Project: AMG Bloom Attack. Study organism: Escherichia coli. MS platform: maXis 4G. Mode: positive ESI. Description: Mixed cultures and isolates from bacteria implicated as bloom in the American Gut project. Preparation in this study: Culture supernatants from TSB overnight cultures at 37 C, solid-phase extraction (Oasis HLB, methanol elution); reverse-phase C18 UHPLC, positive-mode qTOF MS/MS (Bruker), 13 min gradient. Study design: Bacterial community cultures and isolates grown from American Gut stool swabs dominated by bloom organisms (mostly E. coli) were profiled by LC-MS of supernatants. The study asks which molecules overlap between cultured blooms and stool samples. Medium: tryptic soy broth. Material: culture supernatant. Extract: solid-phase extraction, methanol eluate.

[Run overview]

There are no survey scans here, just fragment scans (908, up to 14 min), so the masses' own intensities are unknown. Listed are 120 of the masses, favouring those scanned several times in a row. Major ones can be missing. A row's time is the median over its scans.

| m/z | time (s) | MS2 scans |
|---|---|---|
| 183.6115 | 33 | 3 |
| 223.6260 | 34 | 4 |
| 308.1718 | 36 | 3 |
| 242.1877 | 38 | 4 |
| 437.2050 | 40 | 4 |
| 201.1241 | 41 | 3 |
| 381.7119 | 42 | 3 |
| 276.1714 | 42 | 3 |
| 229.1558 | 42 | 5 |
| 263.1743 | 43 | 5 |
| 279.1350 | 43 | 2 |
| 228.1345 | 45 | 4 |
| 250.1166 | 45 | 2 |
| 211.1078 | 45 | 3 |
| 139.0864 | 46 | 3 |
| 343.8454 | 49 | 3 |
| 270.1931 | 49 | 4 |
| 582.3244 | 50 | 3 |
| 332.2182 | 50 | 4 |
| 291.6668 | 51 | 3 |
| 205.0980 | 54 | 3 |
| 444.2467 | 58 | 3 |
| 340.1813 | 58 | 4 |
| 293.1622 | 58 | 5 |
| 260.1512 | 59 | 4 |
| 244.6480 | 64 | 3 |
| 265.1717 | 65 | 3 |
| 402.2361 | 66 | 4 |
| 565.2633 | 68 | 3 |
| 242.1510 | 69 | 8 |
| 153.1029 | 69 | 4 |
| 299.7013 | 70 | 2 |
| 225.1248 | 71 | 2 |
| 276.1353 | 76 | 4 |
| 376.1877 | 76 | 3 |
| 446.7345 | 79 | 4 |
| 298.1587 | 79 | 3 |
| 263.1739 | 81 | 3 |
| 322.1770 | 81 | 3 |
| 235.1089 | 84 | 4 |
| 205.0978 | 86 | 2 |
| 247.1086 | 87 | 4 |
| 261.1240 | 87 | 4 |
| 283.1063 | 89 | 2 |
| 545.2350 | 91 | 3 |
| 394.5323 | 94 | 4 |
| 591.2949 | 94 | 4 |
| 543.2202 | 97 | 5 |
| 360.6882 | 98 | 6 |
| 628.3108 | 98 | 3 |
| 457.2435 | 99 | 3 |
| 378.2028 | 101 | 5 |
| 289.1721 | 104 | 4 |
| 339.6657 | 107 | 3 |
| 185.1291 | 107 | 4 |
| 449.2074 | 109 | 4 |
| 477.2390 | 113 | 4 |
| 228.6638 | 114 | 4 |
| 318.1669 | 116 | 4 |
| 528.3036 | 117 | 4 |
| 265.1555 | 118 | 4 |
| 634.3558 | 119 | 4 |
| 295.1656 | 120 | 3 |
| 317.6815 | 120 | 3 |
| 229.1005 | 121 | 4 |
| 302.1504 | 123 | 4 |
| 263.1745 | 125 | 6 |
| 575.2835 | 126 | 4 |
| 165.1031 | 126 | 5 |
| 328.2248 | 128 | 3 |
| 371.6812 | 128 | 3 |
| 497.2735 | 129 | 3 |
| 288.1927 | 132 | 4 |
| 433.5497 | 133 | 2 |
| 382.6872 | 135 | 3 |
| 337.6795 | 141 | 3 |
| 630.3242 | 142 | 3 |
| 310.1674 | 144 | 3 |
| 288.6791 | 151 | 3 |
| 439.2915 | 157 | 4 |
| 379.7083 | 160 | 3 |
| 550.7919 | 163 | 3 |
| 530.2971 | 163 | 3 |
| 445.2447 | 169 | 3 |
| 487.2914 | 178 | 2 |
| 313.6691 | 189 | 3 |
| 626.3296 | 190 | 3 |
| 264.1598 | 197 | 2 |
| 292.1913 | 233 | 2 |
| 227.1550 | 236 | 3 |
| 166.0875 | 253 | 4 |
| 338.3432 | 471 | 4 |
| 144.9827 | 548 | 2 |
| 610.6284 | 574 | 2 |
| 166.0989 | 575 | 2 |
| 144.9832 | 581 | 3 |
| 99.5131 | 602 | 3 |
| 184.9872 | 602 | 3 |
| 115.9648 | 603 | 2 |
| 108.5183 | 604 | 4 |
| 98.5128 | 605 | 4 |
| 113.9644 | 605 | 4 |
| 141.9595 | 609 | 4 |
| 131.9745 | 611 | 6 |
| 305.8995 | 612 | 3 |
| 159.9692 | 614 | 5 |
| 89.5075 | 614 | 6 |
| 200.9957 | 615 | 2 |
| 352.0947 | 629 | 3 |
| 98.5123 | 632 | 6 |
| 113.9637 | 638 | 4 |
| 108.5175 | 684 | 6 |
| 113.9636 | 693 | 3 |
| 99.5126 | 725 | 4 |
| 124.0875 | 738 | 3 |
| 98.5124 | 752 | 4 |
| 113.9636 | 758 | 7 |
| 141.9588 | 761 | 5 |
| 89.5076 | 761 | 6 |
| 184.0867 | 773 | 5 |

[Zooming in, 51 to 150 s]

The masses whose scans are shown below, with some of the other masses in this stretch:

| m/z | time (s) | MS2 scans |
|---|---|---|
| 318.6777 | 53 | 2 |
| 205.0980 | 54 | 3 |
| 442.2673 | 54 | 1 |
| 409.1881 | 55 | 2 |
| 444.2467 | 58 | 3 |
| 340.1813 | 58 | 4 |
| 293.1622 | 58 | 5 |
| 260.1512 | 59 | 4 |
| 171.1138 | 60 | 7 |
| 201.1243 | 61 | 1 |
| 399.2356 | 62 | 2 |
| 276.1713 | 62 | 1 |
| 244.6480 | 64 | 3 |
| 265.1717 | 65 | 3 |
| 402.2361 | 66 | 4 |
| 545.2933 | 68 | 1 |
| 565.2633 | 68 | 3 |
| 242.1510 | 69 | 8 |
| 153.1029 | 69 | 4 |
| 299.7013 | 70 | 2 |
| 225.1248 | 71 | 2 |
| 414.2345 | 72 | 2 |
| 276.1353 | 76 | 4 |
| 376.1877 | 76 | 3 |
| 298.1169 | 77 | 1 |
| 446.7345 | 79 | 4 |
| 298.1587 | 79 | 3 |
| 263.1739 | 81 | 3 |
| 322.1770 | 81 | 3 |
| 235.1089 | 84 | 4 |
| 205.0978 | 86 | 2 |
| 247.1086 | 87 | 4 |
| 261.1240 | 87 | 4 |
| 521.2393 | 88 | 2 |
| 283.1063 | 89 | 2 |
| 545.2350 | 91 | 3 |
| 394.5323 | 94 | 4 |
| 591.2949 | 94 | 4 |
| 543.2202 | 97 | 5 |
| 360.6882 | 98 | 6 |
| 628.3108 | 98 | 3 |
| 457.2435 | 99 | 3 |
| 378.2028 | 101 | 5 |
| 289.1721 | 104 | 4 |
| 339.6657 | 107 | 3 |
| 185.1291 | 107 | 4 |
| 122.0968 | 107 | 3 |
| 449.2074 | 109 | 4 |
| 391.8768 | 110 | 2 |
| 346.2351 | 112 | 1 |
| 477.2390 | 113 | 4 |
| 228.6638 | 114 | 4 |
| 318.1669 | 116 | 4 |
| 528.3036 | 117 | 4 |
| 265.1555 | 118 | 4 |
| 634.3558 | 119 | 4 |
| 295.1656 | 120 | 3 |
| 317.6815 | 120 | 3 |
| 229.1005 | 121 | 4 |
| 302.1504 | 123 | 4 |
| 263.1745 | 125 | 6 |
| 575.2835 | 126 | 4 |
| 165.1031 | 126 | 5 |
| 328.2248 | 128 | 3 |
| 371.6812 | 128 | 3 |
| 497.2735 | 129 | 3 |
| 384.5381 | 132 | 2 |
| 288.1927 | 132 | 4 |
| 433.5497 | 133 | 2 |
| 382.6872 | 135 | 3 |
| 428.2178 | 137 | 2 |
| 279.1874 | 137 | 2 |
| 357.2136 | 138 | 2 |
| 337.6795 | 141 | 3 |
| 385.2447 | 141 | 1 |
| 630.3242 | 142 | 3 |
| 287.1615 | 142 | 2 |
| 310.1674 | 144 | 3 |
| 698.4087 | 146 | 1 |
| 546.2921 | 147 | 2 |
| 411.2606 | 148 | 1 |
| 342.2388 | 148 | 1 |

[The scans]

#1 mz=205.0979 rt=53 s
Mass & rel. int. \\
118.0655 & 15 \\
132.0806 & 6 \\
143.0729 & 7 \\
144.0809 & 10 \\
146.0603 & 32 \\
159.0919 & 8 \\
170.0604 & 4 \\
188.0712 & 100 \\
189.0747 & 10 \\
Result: Tryptophan, C11H12N2O2, [M+H]+, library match (level 2). SMILES OC(=O)C(N)Cc1c[nH]c2ccccc12 The spectrum does not separate it from O=C(O)CNCc1c[nH]c2ccccc12.
Fragment ions: 188.0712 = C11H10NO2+ (loss of NH3); 170.0604 = C11H8NO+ (loss of H2O + NH3); 159.0919 = C10H11N2+ (loss of CH2O2); 146.0603 = C9H8NO+ (loss of C2H5NO); 144.0809 = C10H10N+ (loss of CH3NO2); 132.0806 = C9H10N+ (loss of C2H3NO2); 118.0655 = C8H8N+ (loss of C3H5NO2)

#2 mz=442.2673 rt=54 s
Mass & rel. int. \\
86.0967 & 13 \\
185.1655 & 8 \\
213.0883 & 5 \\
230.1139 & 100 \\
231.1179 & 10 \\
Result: C20H36N5O6+; most likely C20H35N5O6 as [M+H]+. No structure assigned. (p = 0.97).
Possible structures for C20H35N5O6 [M+H]+ (probability): CCC(C)C(N)C(=O)NC(C(=O)N1CCCC1C(=O)NC(CC(N)=O)C(=O)O)C(C)C (in silico), p=0.08; CC(C)CC(N)C(=O)NC(C(=O)N1CCCC1C(=O)NC(CC(N)=O)C(=O)O)C(C)C (in silico), p=0.04; something else, p=0.88
Fragment ions: 230.1139 = C9H16N3O4+; 213.0883 = C9H13N2O4+; 185.1655 = C10H21N2O+; 86.0967 = C5H12N+

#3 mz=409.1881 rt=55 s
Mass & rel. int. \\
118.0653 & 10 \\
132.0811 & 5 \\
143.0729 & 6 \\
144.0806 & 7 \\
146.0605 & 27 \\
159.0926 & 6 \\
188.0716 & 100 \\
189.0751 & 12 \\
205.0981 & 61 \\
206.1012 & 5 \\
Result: Appears at about the same time as scan 1, and together they fit one molecule, C11H12N2O2, as [M+H]+ there and [2M+H]+ here. The ion is then C22H25N4O4+.
Fragment ions: 205.0981 = C11H13N2O2+; 188.0716 = C11H10NO2+; 159.0926 = C10H11N2+; 146.0605 = C9H8NO+; 144.0806 = C10H10N+; 132.0811 = C9H10N+; 118.0653 = C8H8N+

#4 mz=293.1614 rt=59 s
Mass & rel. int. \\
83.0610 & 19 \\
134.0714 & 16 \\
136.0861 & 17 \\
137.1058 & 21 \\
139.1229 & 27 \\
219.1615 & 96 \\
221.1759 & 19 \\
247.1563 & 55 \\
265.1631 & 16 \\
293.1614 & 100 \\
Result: The ion is C14H21N4O3+. (p = 0.99). Likely class: Carboxylic acids and derivatives.
Possible structures for C14H20N4O3 [M+H]+ (probability): CC(C)CC1NC=CN(C(Cc2cnc[nH]2)C(=O)O)C1=O (in silico), p=0.10; something else, p=0.90
Fragment ions: 293.1614 = C14H21N4O3+ (precursor); 247.1563 = C13H19N4O+ (loss of CH2O2); 221.1759 = C12H21N4+ (loss of C2O3); 219.1615 = C12H19N4+ (loss of C2H2O3); 139.1229 = C8H15N2+; 137.1058 = C8H13N2+; 136.0861 = C7H10N3+; 134.0714 = C7H8N3+; 83.0610 = C4H7N2+

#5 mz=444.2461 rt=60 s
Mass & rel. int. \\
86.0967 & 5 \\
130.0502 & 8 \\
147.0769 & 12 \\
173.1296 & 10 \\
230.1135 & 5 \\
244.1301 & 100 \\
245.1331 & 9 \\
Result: C19H34N5O7+; most likely C19H33N5O7 as [M+H]+. No structure assigned. (p = 0.99).
Possible structures for C19H33N5O7 [M+H]+ (probability): CCC(C)C(NC(=O)C(N)CO)C(=O)N1CCCC1C(=O)NC(CCC(N)=O)C(=O)O (in silico), p=0.13; CC(C)CC(NC(=O)C(N)CO)C(=O)N1CCCC1C(=O)NC(CCC(N)=O)C(=O)O (in silico), p=0.06; something else, p=0.81
Fragment ions: 244.1301 = C10H18N3O4+; 230.1135 = C9H16N3O4+; 173.1296 = C8H17N2O2+; 147.0769 = C5H11N2O3+; 130.0502 = C5H8NO3+; 86.0967 = C5H12N+

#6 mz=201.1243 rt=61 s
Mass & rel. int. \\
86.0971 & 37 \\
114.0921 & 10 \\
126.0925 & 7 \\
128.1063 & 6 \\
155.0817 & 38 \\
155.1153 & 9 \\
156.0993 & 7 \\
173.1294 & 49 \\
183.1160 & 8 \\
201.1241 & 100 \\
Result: The ion is C9H17N2O3+. (p = 1.00). Likely class: Carboxylic acids and derivatives.
Fragment ions: 201.1241 = C9H17N2O3+ (precursor); 173.1294 = C8H17N2O2+ (loss of CO); 155.0817 = C7H11N2O2+ (loss of C2H6O); 128.1063 = C7H14NO+ (loss of C2H3NO2); 126.0925 = C7H12NO+ (loss of C2H5NO2); 114.0921 = C6H12NO+ (loss of C3H5NO2); 86.0971 = C5H12N+

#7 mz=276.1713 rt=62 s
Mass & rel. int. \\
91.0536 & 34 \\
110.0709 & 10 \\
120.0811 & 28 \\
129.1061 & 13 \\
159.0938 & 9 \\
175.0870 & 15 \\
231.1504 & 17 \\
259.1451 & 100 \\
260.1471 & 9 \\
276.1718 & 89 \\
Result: The ion is C15H22N3O2+. (p = 1.00).
Possible structures for C15H21N3O2 [M+H]+ (probability): 3-(4-aminobutyl)-6-benzylpiperazine-2,5-dione, NCCCCC1NC(=O)C(Cc2ccccc2)NC1=O, p=0.41; something else, p=0.59
Fragment ions: 276.1718 = C15H22N3O2+ (precursor); 259.1451 = C15H19N2O2+ (loss of NH3); 231.1504 = C14H19N2O+ (loss of CH3NO); 175.0870 = C10H11N2O+; 120.0811 = C8H10N+; 110.0709 = C5H8N3+; 91.0536 = C7H7+

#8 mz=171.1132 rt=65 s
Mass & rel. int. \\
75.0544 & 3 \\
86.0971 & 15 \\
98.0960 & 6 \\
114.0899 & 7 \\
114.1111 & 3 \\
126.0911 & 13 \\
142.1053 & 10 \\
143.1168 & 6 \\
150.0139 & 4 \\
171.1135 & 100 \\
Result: C8H15N2O2+; most likely C8H14N2O2 as [M+H]+. No structure assigned. (p = 0.93). Likely class: Carboxylic acids and derivatives.
Possible structures for C8H14N2O2 [M+H]+ (probability): 3-(2-methylpropyl)piperazine-2,5-dione, CC(C)CC1NC(=O)CNC1=O, p=0.35; CCC(C)C1NC(=O)CNC1=O, p=0.15; something else, p=0.50
Fragment ions: 171.1135 = C8H15N2O2+ (precursor); 143.1168 = C7H15N2O+ (loss of CO); 126.0911 = C7H12NO+ (loss of CH3NO); 114.0899 = C6H12NO+ (loss of C2H3NO); 98.0960 = C6H12N+ (loss of C2H3NO2); 86.0971 = C5H12N+ (loss of C3H3NO2); 75.0544 = C2H7N2O+ (loss of C6H8O)

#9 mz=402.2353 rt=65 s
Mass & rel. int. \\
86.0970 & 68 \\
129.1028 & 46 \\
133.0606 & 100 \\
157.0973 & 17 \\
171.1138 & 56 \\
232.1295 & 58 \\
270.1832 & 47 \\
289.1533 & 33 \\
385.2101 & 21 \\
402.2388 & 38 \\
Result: C17H32N5O6+; most likely C17H31N5O6 as [M+H]+. No structure assigned. (p = 0.96).
Possible structures for C17H31N5O6 [M+H]+ (probability): CCC(C)C(N)C(=O)NCC(=O)NC(C(=O)NC(CC(N)=O)C(=O)O)C(C)C (in silico), p=0.07; CC(C)CC(N)C(=O)NCC(=O)NC(C(=O)NC(CC(N)=O)C(=O)O)C(C)C (in silico), p=0.05; something else, p=0.88
Fragment ions: 402.2388 = C17H32N5O6+ (precursor); 385.2101 = C17H29N4O6+ (loss of NH3); 270.1832 = C13H24N3O3+; 232.1295 = C9H18N3O4+; 171.1138 = C8H15N2O2+; 157.0973 = C7H13N2O2+; 133.0606 = C4H9N2O3+; 129.1028 = C6H13N2O+; 86.0970 = C5H12N+

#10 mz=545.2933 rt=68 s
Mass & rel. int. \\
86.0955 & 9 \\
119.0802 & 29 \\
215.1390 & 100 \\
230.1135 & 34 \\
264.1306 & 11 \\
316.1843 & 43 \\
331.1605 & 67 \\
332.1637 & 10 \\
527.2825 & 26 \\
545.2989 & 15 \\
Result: C23H41N6O9+; most likely C23H40N6O9 as [M+H]+. No structure assigned. (p = 0.95).
Possible structures for C23H40N6O9 [M+H]+ (probability): CC(C)C(NC(=O)C1CCCN1C(=O)C(NC(=O)C(CCC(N)=O)NC(=O)C(N)C(C)O)C(C)O)C(=O)O (in silico), p=0.19; something else, p=0.81
Fragment ions: 545.2989 = C23H41N6O9+ (precursor); 527.2825 = C23H39N6O8+ (loss of H2O); 264.1306 = C8H18N5O5+; 230.1135 = C9H16N3O4+; 215.1390 = C10H19N2O3+; 86.0955 = C5H12N+

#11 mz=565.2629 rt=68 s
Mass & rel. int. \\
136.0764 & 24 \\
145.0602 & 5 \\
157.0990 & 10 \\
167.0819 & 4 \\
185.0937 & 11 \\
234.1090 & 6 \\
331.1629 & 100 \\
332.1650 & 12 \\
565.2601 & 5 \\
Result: C25H37N6O9+; most likely C25H36N6O9 as [M+H]+. No structure assigned. (p = 0.98).
Possible structures for C25H36N6O9 [M+H]+ (probability): CC(N)C(=O)NC(Cc1ccc(O)cc1)C(=O)N1CCCC1C(=O)NC(CO)C(=O)NCC(=O)NC(C)C(=O)O (in silico), p=0.10; CC(NC(=O)CNC(=O)C(CO)NC(=O)C1CCCN1C(=O)C(C)NC(=O)C(N)Cc1ccc(O)cc1)C(=O)O (in silico), p=0.03; something else, p=0.87
Fragment ions: 565.2601 = C25H37N6O9+ (precursor); 234.1090 = C8H16N3O5+; 185.0937 = C8H13N2O3+; 167.0819 = C8H11N2O2+; 145.0602 = C5H9N2O3+; 136.0764 = C8H10NO+

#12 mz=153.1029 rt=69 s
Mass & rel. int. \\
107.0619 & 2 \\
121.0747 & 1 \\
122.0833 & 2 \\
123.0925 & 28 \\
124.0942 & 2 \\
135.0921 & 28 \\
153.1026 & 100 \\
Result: C8H13N2O+; most likely C8H12N2O as [M+H]+. No structure assigned. (p = 0.96).
Fragment ions: 153.1026 = C8H13N2O+ (precursor); 135.0921 = C8H11N2+ (loss of H2O); 123.0925 = C7H11N2+ (loss of CH2O); 121.0747 = C7H9N2+ (loss of CH4O); 107.0619 = C6H7N2+ (loss of C2H6O)

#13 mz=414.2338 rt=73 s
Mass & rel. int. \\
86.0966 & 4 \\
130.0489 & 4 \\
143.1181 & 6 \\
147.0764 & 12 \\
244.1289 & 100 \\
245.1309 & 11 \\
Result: C18H32N5O6+; most likely C18H31N5O6 as [M+H]+. No structure assigned. (p = 0.99). Likely class: Polypeptides.
Possible structures for C18H31N5O6 [M+H]+ (probability): CCC(C)C(NC(=O)CN)C(=O)N1CCCC1C(=O)NC(CCC(N)=O)C(=O)O (in silico), p=0.11; CC(C)CC(NC(=O)CN)C(=O)N1CCCC1C(=O)NC(CCC(N)=O)C(=O)O (in silico), p=0.05; something else, p=0.84
Fragment ions: 244.1289 = C10H18N3O4+; 147.0764 = C5H11N2O3+; 143.1181 = C7H15N2O+; 130.0489 = C5H8NO3+; 86.0966 = C5H12N+

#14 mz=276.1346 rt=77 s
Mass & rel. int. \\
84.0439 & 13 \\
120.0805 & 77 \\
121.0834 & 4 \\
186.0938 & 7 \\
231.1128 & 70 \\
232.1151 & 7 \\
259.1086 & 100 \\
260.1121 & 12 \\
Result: The ion is C14H18N3O3+. (p = 1.00).
Fragment ions: 259.1086 = C14H15N2O3+ (loss of NH3); 231.1128 = C13H15N2O2+ (loss of CH3NO); 120.0805 = C8H10N+; 84.0439 = C4H6NO+

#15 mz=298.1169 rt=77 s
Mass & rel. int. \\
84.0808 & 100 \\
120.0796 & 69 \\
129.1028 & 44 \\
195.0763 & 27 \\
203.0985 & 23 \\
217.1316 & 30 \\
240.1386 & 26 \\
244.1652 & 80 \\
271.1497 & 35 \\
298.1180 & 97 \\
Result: The ion is C14H17N3NaO3+. Another ion of the same compound would help confirm this. (p = 0.97).
Fragment ions: 298.1180 = C14H17N3NaO3+ (precursor); 217.1316 = C13H17N2O+ (loss of CNNaO2); 129.1028 = C6H13N2O+; 84.0808 = C5H10N+

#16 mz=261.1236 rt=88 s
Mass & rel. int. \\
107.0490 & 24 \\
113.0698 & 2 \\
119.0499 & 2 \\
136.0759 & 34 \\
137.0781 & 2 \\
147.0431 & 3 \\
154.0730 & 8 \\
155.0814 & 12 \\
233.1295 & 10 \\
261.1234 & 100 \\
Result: Formula C14H16N2O3, ion [M+H]+. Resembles cyclo(tyrosyl-prolyl) (O=C1C(Cc2ccc(O)cc2)N=C(O)C2CCCN12) but not peak for peak; possibly an isomer.
Fragment ions: 261.1234 = C14H17N2O3+ (precursor); 233.1295 = C13H17N2O2+ (loss of CO); 155.0814 = C7H11N2O2+; 147.0431 = C9H7O2+; 136.0759 = C8H10NO+; 119.0499 = C8H7O+; 113.0698 = C5H9N2O+; 107.0490 = C7H7O+

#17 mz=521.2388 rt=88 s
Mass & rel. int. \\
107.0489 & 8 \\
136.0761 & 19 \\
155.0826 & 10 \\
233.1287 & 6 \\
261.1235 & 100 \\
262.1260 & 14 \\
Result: Comes out with scan 16, and the two masses fit one molecule, C14H16N2O3, as [M+H]+ there and [2M+H]+ here. That would make the ion C28H33N4O6+.
Fragment ions: 261.1235 = C14H17N2O3+; 233.1287 = C13H17N2O2+; 155.0826 = C7H11N2O2+; 136.0761 = C8H10NO+; 107.0489 = C7H7O+

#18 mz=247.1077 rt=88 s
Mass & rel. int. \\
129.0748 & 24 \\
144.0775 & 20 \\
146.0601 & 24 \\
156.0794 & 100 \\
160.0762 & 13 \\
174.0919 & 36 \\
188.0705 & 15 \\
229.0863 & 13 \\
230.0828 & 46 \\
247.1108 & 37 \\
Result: The ion is C13H15N2O3+. (p = 0.95).
Possible structures for C13H14N2O3 [M+H]+ (probability): Brunnein B, CC1NC(C(=O)O)Cc2c1[nH]c1cc(O)ccc21, p=0.15; Hyrtioerectine B, CC1NC(C(=O)O)Cc2c1[nH]c1ccc(O)cc21, p=0.07; Hyrtioreticulin C, CC1NC(C(=O)O)Cc2c[nH]c3ccc(O)c1c23, p=0.05; CC1NC(C(=O)O)Cc2c1[nH]c1cccc(O)c21 (in silico), p=0.05; something else, p=0.68
Fragment ions: 247.1108 = C13H15N2O3+ (precursor); 230.0828 = C13H12NO3+ (loss of NH3); 188.0705 = C11H10NO2+ (loss of C2H5NO); 174.0919 = C11H12NO+ (loss of C2H3NO2); 160.0762 = C10H10NO+ (loss of C3H5NO2); 156.0794 = C11H10N+ (loss of C2H5NO3); 146.0601 = C9H8NO+

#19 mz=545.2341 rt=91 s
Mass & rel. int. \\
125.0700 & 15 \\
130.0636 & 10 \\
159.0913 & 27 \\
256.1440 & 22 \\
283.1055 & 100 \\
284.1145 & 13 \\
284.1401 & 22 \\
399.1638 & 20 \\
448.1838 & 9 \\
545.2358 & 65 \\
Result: C25H33N6O8+; most likely C25H32N6O8 as [M+H]+. No structure assigned. (p = 0.97).
Possible structures for C25H32N6O8 [M+H]+ (probability): NC(=O)CCC(NC(=O)C(CC(=O)O)NC(=O)C(Cc1c[nH]c2ccccc12)NC(=O)C1CCCN1)C(=O)O (in silico), p=0.21; something else, p=0.79
Fragment ions: 545.2358 = C25H33N6O8+ (precursor); 448.1838 = C20H26N5O7+ (loss of C5H7NO); 284.1401 = C16H18N3O2+; 256.1440 = C15H18N3O+; 159.0913 = C10H11N2+; 130.0636 = C9H8N+; 125.0700 = C6H9N2O+

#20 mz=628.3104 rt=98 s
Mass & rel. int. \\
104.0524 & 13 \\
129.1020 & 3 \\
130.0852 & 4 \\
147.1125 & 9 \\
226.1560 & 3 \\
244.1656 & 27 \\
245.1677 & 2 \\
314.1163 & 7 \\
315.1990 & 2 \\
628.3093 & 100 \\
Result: C27H46N7O8S+; most likely C27H45N7O8S as [M+H]+. No structure assigned. (p = 0.97).
Possible structures for C27H45N7O8S [M+H]+ (probability): CSCCC(NC(=O)C(C)NC(=O)C1CCC(=O)N1)C(=O)NC(C)C(=O)N1CCCC1C(=O)NC(CCCCN)C(=O)O (in silico), p=0.20; something else, p=0.80
Fragment ions: 628.3093 = C27H46N7O8S+ (precursor); 244.1656 = C11H22N3O3+; 226.1560 = C11H20N3O2+; 147.1125 = C6H15N2O2+; 129.1020 = C6H13N2O+; 104.0524 = C4H10NS+

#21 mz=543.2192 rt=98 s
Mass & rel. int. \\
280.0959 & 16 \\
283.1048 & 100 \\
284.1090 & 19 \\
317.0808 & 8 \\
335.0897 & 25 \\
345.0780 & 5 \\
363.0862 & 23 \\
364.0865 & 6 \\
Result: The ion is C28H32N4NaO6+. (p = 0.98) Likely class: Carboxylic acids and derivatives.

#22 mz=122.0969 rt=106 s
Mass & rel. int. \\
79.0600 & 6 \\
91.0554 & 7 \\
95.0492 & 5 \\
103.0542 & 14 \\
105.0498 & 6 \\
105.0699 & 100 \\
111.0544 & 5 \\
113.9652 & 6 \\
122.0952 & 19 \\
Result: The ion is C8H12N+. (p = 1.00). Likely class: Benzene and substituted derivatives.
Fragment ions: 122.0952 = C8H12N+ (precursor); 105.0699 = C8H9+ (loss of NH3); 91.0554 = C7H7+ (loss of CH5N)

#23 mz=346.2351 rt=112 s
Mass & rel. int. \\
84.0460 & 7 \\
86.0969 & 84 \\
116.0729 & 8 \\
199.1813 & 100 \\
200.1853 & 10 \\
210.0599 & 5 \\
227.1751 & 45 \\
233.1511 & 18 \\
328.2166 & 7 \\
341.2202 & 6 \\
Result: C16H32N3O5+; most likely C16H31N3O5 as [M+H]+. No structure assigned. (p = 0.92). Likely class: Polypeptides.
Fragment ions: 233.1511 = C10H21N2O4+; 227.1751 = C12H23N2O2+; 199.1813 = C11H23N2O+; 86.0969 = C5H12N+; 84.0460 = C4H6NO+

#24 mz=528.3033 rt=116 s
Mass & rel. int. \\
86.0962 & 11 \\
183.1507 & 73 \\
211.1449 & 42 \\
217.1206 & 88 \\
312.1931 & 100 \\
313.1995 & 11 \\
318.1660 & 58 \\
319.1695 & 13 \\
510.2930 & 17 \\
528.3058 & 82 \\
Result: C24H42N5O8+; most likely C24H41N5O8 as [M+H]+. No structure assigned. (p = 0.98).
Possible structures for C24H41N5O8 [M+H]+ (probability): CCC(C)C(NC(=O)C1CCCN1)C(=O)NC(C(=O)N1CCCC1C(=O)NC(C(=O)O)C(C)O)C(C)O (in silico), p=0.08; CC(C)CC(NC(=O)C1CCCN1)C(=O)NC(C(=O)N1CCCC1C(=O)NC(C(=O)O)C(C)O)C(C)O (in silico), p=0.05; something else, p=0.87
Fragment ions: 528.3058 = C24H42N5O8+ (precursor); 510.2930 = C24H40N5O7+ (loss of H2O); 318.1660 = C13H24N3O6+; 312.1931 = C15H26N3O4+; 211.1449 = C11H19N2O2+; 183.1507 = C10H19N2O+; 86.0962 = C5H12N+

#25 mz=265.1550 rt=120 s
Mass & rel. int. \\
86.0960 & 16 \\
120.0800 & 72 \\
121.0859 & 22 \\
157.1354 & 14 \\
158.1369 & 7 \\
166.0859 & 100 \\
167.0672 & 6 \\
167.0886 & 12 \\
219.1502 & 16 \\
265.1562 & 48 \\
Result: C14H21N2O3+; most likely C14H20N2O3 as [M+H]+. No structure assigned. (p = 0.95). Likely class: Carboxylic acids and derivatives.
Fragment ions: 265.1562 = C14H21N2O3+ (precursor); 219.1502 = C13H19N2O+ (loss of CH2O2); 166.0859 = C9H12NO2+ (loss of C5H9NO); 120.0800 = C8H10N+; 86.0960 = C5H12N+

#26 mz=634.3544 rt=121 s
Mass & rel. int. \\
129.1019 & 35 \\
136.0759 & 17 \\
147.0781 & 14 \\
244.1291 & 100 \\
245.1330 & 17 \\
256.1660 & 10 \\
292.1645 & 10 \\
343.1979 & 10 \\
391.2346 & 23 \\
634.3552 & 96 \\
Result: C30H48N7O8+; most likely C30H47N7O8 as [M+H]+. No structure assigned. (p = 0.97).
Possible structures for C30H47N7O8 [M+H]+ (probability): CC(C)C(NC(=O)C(CCCCN)NC(=O)C(N)Cc1ccc(O)cc1)C(=O)N1CCCC1C(=O)NC(CCC(N)=O)C(=O)O (in silico), p=0.21; CC(C)C(NC(=O)C(Cc1ccc(O)cc1)NC(=O)C(N)CCCCN)C(=O)N1CCCC1C(=O)NC(CCC(N)=O)C(=O)O (in silico), p=0.04; something else, p=0.75
Fragment ions: 634.3552 = C30H48N7O8+ (precursor); 343.1979 = C15H27N4O5+; 256.1660 = C12H22N3O3+; 147.0781 = C5H11N2O3+; 136.0759 = C8H10NO+; 129.1019 = C6H13N2O+

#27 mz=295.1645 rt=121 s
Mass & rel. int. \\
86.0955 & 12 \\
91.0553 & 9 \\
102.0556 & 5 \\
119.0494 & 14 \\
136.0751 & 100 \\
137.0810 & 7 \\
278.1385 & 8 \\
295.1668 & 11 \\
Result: Level 3: C15H22N2O4 | [M+H]+ | H-Tyr-Leu-OH or isomer | CC(C)CC(NC(=O)C(N)Cc1ccc(O)cc1)C(=O)O The isomer H-Tyr-Ile-OH (CCC(C)C(NC(=O)C(N)Cc1ccc(O)cc1)C(=O)O) fits about as well.
Fragment ions: 295.1668 = C15H23N2O4+ (precursor); 278.1385 = C15H20NO4+ (loss of NH3); 136.0751 = C8H10NO+; 119.0494 = C8H7O+; 91.0553 = C7H7+; 86.0955 = C5H12N+

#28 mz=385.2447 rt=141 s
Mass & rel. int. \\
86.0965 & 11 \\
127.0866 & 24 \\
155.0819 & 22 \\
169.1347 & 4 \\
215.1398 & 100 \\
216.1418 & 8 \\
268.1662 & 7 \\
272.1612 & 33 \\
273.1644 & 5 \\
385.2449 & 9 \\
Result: C18H33N4O5+; most likely C18H32N4O5 as [M+H]+. No structure assigned. (p = 1.00).
Possible structures for C18H32N4O5 [M+H]+ (probability): CCC(C)C(N)C(=O)NCC(=O)N1CCCC1C(=O)NC(C(=O)O)C(C)C (in silico), p=0.11; CC(C)CC(N)C(=O)NCC(=O)N1CCCC1C(=O)NC(C(=O)O)C(C)C (in silico), p=0.11; something else, p=0.78
Fragment ions: 385.2449 = C18H33N4O5+ (precursor); 272.1612 = C12H22N3O4+; 268.1662 = C13H22N3O3+; 215.1398 = C10H19N2O3+; 169.1347 = C9H17N2O+; 155.0819 = C7H11N2O2+; 127.0866 = C6H11N2O+; 86.0965 = C5H12N+

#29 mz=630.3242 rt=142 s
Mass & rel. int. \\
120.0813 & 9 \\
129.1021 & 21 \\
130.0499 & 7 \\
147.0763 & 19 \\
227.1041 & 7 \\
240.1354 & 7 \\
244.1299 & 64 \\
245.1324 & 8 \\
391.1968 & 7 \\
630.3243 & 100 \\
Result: C30H44N7O8+; most likely C30H43N7O8 as [M+H]+. No structure assigned. (p = 0.95).
Possible structures for C30H43N7O8 [M+H]+ (probability): NCCCCC(NC(=O)C1CCC(=O)N1)C(=O)NC(Cc1ccccc1)C(=O)N1CCCC1C(=O)NC(CCC(N)=O)C(=O)O (in silico), p=0.23; something else, p=0.77
Fragment ions: 630.3243 = C30H44N7O8+ (precursor); 240.1354 = C11H18N3O3+; 147.0763 = C5H11N2O3+; 130.0499 = C5H8NO3+; 129.1021 = C6H13N2O+; 120.0813 = C8H10N+

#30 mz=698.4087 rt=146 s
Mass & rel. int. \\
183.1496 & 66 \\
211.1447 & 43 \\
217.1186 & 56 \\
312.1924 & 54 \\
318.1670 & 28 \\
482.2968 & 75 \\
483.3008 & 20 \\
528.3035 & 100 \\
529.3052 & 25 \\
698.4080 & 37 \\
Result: C32H56N7O10+; most likely C32H55N7O10 as [M+H]+. No structure assigned. (p = 0.98).
Fragment ions: 698.4080 = C32H56N7O10+ (precursor); 211.1447 = C11H19N2O2+; 183.1496 = C10H19N2O+

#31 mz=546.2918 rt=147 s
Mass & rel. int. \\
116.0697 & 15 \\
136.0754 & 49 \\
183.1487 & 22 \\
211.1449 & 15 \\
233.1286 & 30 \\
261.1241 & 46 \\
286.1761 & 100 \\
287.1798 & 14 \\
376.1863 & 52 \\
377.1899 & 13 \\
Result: C27H40N5O7+; most likely C27H39N5O7 as [M+H]+. No structure assigned. (p = 0.96).
Fragment ions: 286.1761 = C13H24N3O4+; 261.1241 = C14H17N2O3+; 233.1286 = C13H17N2O2+; 211.1449 = C11H19N2O2+; 183.1487 = C10H19N2O+; 136.0754 = C8H10NO+; 116.0697 = C5H10NO2+

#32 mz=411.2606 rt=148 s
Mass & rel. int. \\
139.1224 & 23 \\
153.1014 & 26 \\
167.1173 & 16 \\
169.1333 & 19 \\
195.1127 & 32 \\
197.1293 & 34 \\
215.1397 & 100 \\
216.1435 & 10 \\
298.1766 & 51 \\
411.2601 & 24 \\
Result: C20H35N4O5+; most likely C20H34N4O5 as [M+H]+. No structure assigned. (p = 0.93).
Fragment ions: 411.2601 = C20H35N4O5+ (precursor); 298.1766 = C14H24N3O4+; 215.1397 = C10H19N2O3+; 197.1293 = C10H17N2O2+; 195.1127 = C10H15N2O2+; 169.1333 = C9H17N2O+; 167.1173 = C9H15N2O+; 153.1014 = C8H13N2O+; 139.1224 = C8H15N2+

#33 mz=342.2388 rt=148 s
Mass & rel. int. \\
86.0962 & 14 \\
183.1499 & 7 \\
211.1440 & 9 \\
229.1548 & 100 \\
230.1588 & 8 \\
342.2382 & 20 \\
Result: [M+H]+ of diprotin A (C17H31N3O4); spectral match. C(C)(CC)C(NC(=O)C1CCCN1C(=O)C(N)C(C)CC)C(=O)O A positional isomer or stereoisomer could give the same spectrum.
Fragment ions: 342.2382 = C17H32N3O4+ (precursor); 229.1548 = C11H21N2O3+; 211.1440 = C11H19N2O2+; 183.1499 = C10H19N2O+; 86.0962 = C5H12N+

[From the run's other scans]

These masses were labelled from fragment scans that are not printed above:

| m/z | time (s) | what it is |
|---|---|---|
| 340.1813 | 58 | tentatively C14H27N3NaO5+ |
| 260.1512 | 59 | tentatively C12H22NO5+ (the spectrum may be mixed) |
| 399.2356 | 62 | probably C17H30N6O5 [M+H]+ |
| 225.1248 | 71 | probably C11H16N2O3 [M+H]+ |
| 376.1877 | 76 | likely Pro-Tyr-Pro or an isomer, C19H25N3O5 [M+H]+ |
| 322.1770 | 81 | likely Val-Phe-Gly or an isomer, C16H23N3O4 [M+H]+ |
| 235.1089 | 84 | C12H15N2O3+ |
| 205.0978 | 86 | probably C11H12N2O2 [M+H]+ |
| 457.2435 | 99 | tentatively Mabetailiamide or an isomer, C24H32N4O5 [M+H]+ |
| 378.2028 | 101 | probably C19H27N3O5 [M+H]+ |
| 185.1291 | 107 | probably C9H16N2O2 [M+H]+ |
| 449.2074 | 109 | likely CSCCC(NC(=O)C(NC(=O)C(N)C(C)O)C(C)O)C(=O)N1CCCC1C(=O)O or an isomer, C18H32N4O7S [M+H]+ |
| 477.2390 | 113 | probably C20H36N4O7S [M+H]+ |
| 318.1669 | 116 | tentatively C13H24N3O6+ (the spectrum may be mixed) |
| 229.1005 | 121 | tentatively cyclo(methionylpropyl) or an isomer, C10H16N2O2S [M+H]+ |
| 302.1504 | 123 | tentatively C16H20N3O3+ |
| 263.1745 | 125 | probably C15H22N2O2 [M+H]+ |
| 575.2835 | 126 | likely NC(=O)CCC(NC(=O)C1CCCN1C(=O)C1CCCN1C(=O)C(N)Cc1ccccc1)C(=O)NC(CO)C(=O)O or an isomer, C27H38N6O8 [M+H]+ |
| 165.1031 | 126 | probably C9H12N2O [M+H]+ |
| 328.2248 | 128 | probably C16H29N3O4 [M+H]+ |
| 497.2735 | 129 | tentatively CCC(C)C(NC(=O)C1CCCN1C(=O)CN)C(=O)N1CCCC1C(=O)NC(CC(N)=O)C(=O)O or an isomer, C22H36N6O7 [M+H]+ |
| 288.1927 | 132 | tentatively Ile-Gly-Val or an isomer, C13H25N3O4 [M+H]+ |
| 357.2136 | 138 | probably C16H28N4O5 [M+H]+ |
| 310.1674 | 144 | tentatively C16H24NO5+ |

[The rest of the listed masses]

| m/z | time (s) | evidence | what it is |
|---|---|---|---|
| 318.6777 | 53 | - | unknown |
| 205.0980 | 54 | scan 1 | putatively Tryptophan or an isomer, C11H12N2O2 [M+H]+ |
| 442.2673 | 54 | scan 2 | probably C20H35N5O6 [M+H]+ |
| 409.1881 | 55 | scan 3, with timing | probably [2M+H]+ of the molecule that gives 205.0980 (putatively Tryptophan or an isomer) |
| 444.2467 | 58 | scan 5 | probably C19H33N5O7 [M+H]+ |
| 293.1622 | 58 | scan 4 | C14H21N4O3+ |
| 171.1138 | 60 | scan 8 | probably C8H14N2O2 [M+H]+ |
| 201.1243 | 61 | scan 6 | C9H17N2O3+ |
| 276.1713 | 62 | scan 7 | C15H22N3O2+ |
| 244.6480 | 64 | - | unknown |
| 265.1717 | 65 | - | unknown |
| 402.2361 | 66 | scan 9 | probably C17H31N5O6 [M+H]+ |
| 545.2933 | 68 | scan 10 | probably C23H40N6O9 [M+H]+ |
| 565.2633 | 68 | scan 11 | probably C25H36N6O9 [M+H]+ |
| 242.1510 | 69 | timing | probably [M+NH4]+ of the molecule that gives 225.1248 (C11H16N2O3) |
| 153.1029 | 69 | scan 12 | probably C8H12N2O [M+H]+ |
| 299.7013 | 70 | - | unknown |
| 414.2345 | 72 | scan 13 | probably C18H31N5O6 [M+H]+ |
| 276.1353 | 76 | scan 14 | C14H18N3O3+ |
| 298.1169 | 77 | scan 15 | probably C14H17N3NaO3+ |
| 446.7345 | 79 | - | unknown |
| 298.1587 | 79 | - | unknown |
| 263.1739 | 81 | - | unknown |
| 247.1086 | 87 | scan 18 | C13H15N2O3+ |
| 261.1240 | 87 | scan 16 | tentatively cyclo(tyrosyl-prolyl) or an isomer, C14H16N2O3 [M+H]+ |
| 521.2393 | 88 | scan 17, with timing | probably [2M+H]+ of the molecule that gives 261.1240 (tentatively cyclo(tyrosyl-prolyl) or an isomer) |
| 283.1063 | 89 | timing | probably [M+Na]+ of the molecule that gives 261.1240 (tentatively cyclo(tyrosyl-prolyl) or an isomer) |
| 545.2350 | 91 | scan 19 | probably C25H32N6O8 [M+H]+ |
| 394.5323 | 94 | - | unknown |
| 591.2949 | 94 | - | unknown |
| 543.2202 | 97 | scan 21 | C28H32N4NaO6+ |
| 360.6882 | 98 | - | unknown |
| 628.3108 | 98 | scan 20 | probably C27H45N7O8S [M+H]+ |
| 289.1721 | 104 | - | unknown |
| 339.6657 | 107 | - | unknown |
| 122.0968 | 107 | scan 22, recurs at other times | C8H12N+ (perhaps background, or a peak's tail) |
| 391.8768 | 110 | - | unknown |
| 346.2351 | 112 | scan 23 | probably C16H31N3O5 [M+H]+ |
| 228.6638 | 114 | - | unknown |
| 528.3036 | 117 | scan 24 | probably C24H41N5O8 [M+H]+ |
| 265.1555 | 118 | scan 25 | probably C14H20N2O3 [M+H]+ |
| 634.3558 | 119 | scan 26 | probably C30H47N7O8 [M+H]+ |
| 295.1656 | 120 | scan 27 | tentatively H-Tyr-Leu-OH or an isomer, C15H22N2O4 [M+H]+ |
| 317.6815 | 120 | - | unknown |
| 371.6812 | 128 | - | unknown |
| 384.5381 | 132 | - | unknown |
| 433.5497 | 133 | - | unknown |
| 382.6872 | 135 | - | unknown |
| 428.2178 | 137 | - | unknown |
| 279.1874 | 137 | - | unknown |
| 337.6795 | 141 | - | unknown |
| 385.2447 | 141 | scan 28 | probably C18H32N4O5 [M+H]+ |
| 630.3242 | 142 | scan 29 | probably C30H43N7O8 [M+H]+ |
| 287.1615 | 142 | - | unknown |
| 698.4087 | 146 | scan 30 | probably C32H55N7O10 [M+H]+ |
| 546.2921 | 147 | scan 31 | probably C27H39N5O7 [M+H]+ |
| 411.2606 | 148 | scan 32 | probably C20H34N4O5 [M+H]+ |
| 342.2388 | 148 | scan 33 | putatively diprotin A or an isomer, C17H31N3O4 [M+H]+ |

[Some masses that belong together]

- At 54 s, 2 masses probably come from one molecule, putatively Tryptophan or an isomer (C11H12N2O2): 205.0980 [M+H]+ and 409.1881 [2M+H]+.
- At 71 s, 2 masses probably come from one molecule, C11H16N2O3: 225.1248 [M+H]+ and 242.1510 [M+NH4]+.
- At 87 s, 3 masses probably come from one molecule, tentatively cyclo(tyrosyl-prolyl) or an isomer (C14H16N2O3): 261.1240 [M+H]+, 283.1063 [M+Na]+ and 521.2393 [2M+H]+.